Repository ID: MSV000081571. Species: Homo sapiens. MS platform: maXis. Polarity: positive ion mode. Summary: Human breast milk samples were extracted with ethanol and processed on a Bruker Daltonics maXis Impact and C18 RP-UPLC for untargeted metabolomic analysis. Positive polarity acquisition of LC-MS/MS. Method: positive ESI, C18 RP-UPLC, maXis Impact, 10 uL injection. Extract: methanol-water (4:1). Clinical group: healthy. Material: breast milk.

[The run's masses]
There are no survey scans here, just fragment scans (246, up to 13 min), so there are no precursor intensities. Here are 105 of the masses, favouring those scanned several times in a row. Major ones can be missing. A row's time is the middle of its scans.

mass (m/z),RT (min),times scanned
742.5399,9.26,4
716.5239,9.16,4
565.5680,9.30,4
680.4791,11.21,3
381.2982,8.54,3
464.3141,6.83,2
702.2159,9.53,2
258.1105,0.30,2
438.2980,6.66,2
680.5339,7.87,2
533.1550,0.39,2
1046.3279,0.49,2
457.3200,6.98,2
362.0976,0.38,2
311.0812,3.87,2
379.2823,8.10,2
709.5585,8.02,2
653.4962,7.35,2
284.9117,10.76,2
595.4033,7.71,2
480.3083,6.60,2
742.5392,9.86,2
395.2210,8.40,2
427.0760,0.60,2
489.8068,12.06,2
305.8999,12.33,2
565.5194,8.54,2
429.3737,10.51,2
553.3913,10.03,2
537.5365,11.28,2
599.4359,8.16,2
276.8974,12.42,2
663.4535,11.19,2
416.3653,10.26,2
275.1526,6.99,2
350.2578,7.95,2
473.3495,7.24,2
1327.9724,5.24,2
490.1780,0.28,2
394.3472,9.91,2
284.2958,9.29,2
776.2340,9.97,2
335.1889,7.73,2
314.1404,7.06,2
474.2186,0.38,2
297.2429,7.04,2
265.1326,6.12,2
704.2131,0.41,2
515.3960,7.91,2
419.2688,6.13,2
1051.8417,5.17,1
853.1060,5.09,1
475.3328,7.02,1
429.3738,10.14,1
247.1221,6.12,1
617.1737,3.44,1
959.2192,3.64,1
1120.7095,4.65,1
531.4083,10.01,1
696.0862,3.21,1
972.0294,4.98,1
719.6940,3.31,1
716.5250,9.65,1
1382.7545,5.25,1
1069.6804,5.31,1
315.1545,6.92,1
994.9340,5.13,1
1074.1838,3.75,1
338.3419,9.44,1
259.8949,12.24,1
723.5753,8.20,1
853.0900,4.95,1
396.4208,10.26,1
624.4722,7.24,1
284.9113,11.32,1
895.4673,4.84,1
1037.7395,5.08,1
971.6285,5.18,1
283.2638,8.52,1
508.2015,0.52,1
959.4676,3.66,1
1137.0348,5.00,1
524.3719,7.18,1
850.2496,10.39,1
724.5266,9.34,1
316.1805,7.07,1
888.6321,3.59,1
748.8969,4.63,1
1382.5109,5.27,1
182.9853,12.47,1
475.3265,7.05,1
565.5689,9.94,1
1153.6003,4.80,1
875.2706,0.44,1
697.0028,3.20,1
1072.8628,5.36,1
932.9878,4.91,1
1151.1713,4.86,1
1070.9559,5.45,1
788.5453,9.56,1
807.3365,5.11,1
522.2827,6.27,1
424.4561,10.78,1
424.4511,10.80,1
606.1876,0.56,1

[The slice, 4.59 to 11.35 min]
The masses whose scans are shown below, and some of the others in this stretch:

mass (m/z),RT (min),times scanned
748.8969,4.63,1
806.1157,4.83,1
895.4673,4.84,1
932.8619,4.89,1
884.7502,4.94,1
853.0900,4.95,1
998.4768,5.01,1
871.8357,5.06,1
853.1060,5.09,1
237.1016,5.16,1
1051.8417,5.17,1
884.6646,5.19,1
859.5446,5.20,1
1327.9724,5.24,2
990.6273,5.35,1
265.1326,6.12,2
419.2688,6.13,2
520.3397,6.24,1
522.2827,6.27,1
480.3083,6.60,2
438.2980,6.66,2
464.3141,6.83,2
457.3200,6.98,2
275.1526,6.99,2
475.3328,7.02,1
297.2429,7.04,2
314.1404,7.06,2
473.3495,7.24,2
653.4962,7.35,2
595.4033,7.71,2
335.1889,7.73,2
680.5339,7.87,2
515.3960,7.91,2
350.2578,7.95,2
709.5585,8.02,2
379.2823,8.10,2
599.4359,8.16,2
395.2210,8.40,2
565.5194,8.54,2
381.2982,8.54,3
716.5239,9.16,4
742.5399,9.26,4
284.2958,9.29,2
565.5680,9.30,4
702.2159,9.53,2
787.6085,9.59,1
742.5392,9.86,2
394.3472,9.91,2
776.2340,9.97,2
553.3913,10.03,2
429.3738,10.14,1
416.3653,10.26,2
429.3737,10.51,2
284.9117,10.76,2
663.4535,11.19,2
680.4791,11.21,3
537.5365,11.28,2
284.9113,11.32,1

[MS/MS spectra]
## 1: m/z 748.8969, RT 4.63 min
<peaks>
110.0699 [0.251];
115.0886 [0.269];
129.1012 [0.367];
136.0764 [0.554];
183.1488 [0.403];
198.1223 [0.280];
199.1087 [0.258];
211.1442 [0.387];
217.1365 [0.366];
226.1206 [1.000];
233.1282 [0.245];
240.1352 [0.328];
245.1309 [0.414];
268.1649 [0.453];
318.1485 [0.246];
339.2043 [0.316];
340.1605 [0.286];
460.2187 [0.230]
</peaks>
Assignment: Low-mass fragments fit 136.0764 C8H10NO+. No confident formula. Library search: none.

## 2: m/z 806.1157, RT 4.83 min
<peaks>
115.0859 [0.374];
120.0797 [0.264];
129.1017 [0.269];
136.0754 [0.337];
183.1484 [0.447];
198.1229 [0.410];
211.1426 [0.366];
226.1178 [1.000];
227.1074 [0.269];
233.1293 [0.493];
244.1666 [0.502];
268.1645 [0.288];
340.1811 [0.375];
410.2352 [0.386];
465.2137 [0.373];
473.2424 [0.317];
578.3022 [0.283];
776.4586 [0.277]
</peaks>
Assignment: Low-mass fragments fit 115.0859 C5H11N2O+. No confident formula. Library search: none.

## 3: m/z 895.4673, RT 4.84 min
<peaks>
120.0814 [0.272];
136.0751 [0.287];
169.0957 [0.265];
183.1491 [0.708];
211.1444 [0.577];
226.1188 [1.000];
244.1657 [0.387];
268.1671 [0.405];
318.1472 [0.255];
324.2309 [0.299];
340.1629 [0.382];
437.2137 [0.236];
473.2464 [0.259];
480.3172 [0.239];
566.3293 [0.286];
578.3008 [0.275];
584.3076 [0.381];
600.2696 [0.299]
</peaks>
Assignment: Low-mass fragments fit 120.0814 C8H10N+. No confident formula. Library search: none.

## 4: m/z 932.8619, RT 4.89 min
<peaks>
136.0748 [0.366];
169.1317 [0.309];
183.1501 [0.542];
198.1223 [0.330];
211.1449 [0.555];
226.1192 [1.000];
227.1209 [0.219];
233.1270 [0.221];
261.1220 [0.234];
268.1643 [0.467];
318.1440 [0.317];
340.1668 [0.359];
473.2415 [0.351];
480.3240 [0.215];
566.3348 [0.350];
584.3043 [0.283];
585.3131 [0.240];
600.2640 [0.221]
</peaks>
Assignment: Tentative composition C59H114NO6+. A better scan would help confirm this. Some main peaks are unassigned, so the spectrum may be mixed.

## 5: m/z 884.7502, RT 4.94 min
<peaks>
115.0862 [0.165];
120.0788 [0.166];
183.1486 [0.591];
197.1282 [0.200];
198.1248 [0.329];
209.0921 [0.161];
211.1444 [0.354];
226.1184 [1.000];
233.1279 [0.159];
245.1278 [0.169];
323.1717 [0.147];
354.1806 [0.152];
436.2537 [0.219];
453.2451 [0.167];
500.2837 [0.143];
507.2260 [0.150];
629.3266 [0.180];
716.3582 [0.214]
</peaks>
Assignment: Low-mass fragments fit 115.0862 C5H11N2O+. No confident formula. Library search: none.

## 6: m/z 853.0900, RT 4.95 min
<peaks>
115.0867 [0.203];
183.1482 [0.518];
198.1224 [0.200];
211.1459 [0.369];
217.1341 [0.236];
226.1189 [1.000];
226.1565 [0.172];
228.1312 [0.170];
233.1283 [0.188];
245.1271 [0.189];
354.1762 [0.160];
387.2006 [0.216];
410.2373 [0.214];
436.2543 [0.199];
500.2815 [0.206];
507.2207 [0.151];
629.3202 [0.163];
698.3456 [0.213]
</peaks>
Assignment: Low-mass fragments fit 115.0867 C5H11N2O+. No confident formula. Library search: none.

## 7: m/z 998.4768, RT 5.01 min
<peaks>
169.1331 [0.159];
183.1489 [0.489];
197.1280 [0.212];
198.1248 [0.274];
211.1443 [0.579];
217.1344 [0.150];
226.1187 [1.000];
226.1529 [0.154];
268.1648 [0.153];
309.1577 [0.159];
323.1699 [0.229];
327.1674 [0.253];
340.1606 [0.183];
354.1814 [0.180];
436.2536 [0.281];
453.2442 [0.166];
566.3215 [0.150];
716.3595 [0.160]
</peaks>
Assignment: No confident formula. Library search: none.

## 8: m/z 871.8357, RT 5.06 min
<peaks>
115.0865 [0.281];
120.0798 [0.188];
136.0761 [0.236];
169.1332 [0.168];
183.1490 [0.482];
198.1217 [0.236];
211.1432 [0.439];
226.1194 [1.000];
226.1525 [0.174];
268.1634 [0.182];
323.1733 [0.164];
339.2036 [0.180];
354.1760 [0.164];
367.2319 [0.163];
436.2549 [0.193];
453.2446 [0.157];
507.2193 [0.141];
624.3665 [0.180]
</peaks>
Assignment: Low-mass fragments fit 136.0761 C8H10NO+, 115.0865 C5H11N2O+. No confident formula. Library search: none.

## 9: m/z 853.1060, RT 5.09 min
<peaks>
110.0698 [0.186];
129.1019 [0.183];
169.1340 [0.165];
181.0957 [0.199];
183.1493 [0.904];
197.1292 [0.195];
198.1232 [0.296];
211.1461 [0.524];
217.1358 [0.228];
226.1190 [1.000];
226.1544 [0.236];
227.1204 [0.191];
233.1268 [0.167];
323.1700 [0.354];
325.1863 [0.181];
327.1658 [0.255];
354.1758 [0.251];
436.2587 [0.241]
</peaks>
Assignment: Low-mass fragments fit 169.1340 C9H17N2O+. No confident formula. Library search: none.

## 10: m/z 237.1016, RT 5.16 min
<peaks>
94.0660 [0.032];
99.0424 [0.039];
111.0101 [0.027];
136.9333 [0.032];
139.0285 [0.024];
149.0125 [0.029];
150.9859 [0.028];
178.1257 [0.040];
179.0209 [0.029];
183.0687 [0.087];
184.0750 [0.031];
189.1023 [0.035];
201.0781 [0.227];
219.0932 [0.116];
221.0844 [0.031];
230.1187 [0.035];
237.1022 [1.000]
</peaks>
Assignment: Tentative composition C15H13N2O+. A better scan would help confirm this.

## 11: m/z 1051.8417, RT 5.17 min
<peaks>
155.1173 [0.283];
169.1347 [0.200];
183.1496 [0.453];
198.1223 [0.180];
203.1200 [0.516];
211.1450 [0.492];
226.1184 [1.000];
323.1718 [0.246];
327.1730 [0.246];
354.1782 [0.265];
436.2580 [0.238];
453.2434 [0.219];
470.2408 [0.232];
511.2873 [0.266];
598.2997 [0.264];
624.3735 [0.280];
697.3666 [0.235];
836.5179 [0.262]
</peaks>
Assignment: No confident formula. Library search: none.

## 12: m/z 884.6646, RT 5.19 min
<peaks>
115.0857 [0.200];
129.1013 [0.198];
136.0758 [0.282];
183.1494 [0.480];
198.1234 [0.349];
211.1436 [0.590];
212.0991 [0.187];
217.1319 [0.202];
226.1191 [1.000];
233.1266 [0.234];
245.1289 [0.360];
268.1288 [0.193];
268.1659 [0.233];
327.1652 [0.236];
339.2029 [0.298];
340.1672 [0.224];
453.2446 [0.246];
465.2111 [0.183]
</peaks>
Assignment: Low-mass fragments fit 136.0758 C8H10NO+. No confident formula. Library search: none.

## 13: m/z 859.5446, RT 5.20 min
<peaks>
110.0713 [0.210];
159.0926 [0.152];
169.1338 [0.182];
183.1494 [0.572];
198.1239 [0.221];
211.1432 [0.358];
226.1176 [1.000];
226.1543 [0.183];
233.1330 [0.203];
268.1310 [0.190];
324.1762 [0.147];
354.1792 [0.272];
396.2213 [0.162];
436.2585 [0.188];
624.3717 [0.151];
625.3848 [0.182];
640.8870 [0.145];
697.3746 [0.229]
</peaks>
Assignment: Low-mass fragments fit 169.1338 C9H17N2O+, 110.0713 C5H8N3+. No confident formula. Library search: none.

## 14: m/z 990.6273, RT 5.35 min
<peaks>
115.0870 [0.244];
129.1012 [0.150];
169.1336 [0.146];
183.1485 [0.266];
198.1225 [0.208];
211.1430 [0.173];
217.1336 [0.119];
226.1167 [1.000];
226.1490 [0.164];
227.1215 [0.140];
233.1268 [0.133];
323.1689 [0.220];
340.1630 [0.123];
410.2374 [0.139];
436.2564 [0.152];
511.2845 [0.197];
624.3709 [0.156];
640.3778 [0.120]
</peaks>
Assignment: Low-mass fragments fit 169.1336 C9H17N2O+, 115.0870 C5H11N2O+. No confident formula. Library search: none.

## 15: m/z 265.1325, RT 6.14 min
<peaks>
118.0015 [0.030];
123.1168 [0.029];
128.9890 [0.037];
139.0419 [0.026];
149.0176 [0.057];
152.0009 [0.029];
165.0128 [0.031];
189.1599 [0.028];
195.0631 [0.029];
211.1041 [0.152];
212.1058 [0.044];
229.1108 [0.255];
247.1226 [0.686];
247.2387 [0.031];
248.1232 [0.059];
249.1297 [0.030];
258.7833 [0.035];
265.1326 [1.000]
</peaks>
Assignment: Tentative composition C17H17N2O+. A better scan would help confirm this. (p = 0.62).
Assigned peaks:
  247.1226 C17H15N2+ (H2O lost)
  265.1326 C17H17N2O+ (precursor)

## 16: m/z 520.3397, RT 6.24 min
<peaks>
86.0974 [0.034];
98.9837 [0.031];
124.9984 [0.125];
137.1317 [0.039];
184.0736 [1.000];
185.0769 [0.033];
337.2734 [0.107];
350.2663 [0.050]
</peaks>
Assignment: Probably LPC 18:2, C26H50NO7P, as [M+H]+. (p = 0.81).
Assigned peaks:
  184.0736 C5H15NO4P+
  337.2734 C21H37O3+

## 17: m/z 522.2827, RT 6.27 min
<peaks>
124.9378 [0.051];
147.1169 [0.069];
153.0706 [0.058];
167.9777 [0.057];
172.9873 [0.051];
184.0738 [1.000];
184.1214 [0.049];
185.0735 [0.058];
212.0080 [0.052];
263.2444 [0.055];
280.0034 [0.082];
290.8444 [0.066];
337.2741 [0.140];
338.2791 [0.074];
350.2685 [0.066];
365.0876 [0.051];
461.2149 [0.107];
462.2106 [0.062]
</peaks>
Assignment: Tentative composition C24H45NO9P+. (p = 0.54). Class: Glycerophospholipids.
Assigned peaks:
  147.1169 C11H15+
  153.0706 C12H9+
  184.0738 C5H15NO4P+
  337.2741 C21H37O3+
  350.2685 C21H36NO3+
  461.2149 C21H36NO8P+•

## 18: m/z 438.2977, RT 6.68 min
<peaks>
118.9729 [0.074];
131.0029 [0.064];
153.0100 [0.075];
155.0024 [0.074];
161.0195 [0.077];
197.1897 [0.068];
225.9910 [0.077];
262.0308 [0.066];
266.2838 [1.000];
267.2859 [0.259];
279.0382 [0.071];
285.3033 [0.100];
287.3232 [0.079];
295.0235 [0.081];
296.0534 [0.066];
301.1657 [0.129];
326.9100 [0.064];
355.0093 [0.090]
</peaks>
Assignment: Tentative composition C21H45NO6P+. (p = 0.86).
Assigned peaks:
  197.1897 C13H25O+
  266.2838 C18H36N+

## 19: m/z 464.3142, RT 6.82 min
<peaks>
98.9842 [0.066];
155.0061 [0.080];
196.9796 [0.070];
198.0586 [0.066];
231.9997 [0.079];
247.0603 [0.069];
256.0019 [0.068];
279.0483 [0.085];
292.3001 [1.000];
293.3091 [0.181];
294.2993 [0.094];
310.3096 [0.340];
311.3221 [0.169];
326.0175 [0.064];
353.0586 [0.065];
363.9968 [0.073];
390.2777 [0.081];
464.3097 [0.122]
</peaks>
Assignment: Probably LPE O-18:2, C23H46NO6P, as [M+H]+. (p = 0.76).
Assigned peaks:
  98.9842 H4O4P+
  292.3001 C20H38N+
  310.3096 C20H40NO+
  390.2777 C20H41NO4P+ (C3H6O2 lost)
  464.3097 C23H47NO6P+ (precursor)

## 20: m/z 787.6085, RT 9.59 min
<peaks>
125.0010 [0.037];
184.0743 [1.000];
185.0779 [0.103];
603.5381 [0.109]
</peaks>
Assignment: Ion formula C44H85NO8P+; adduct and structure open. (p = 0.98) Class: Glycerophospholipids. What was isolated is the M+1 isotope of that ion.

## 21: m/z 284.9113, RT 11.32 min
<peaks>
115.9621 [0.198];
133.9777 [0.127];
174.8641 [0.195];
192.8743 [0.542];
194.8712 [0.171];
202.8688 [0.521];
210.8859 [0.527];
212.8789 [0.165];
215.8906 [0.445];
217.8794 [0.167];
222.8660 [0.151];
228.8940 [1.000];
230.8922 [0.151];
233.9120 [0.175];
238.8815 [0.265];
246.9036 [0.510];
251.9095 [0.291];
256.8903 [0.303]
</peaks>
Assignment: Reads as inorganic or metal-containing ion. (p = 0.65)

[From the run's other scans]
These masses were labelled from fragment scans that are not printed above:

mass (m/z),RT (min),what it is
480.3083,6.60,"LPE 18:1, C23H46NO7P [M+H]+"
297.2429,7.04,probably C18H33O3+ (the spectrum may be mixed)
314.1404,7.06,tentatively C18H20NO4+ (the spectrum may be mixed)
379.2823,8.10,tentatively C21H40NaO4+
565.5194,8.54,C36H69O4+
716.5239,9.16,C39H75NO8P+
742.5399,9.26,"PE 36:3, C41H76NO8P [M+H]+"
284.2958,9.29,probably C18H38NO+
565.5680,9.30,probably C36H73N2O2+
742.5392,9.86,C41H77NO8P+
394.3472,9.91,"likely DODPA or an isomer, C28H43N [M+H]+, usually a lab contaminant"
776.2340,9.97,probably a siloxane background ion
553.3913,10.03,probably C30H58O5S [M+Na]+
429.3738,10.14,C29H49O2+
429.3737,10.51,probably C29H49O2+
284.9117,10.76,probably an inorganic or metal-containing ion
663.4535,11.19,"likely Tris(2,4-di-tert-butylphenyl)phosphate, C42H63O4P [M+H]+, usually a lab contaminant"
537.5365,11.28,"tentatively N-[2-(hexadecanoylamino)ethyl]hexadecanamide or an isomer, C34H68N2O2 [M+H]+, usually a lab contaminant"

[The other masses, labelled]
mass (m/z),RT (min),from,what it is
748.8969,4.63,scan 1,unlabelled
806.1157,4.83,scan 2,unlabelled
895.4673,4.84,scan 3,unlabelled
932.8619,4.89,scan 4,tentatively C59H114NO6+ (the spectrum may be mixed)
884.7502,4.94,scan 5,unlabelled
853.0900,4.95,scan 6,unlabelled
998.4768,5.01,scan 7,unlabelled
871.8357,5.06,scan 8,unlabelled
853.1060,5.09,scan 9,unlabelled
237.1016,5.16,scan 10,tentatively C15H13N2O+
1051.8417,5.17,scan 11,unlabelled
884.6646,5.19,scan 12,unlabelled
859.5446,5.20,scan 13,unlabelled
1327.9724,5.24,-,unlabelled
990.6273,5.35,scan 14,unlabelled
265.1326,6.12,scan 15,tentatively C17H17N2O+
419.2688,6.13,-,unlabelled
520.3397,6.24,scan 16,"likely LPC 18:2, C26H50NO7P [M+H]+"
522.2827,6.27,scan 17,tentatively C24H45NO9P+
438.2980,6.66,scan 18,tentatively C21H45NO6P+
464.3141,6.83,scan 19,"likely LPE O-18:2, C23H46NO6P [M+H]+"
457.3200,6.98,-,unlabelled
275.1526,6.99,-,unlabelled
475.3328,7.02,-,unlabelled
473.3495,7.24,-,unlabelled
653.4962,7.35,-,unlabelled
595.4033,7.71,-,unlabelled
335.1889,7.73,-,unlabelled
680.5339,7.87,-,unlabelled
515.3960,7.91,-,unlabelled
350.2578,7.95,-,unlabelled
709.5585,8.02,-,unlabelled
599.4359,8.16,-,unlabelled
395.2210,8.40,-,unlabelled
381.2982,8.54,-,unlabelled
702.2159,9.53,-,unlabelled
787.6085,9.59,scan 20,perhaps an isotope peak of C44H85NO8P+
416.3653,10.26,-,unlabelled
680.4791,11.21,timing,"probably [M+NH4]+ of the molecule that gives 663.4535 (likely Tris(2,4-di-tert-butylphenyl)phosphate), usually a lab contaminant"
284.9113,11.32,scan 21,probably an inorganic or metal-containing ion

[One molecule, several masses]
- At 11.19 min, 2 masses probably come from one molecule, likely Tris(2,4-di-tert-butylphenyl)phosphate (C42H63O4P), usually a lab contaminant: 663.4535 [M+H]+ and 680.4791 [M+NH4]+.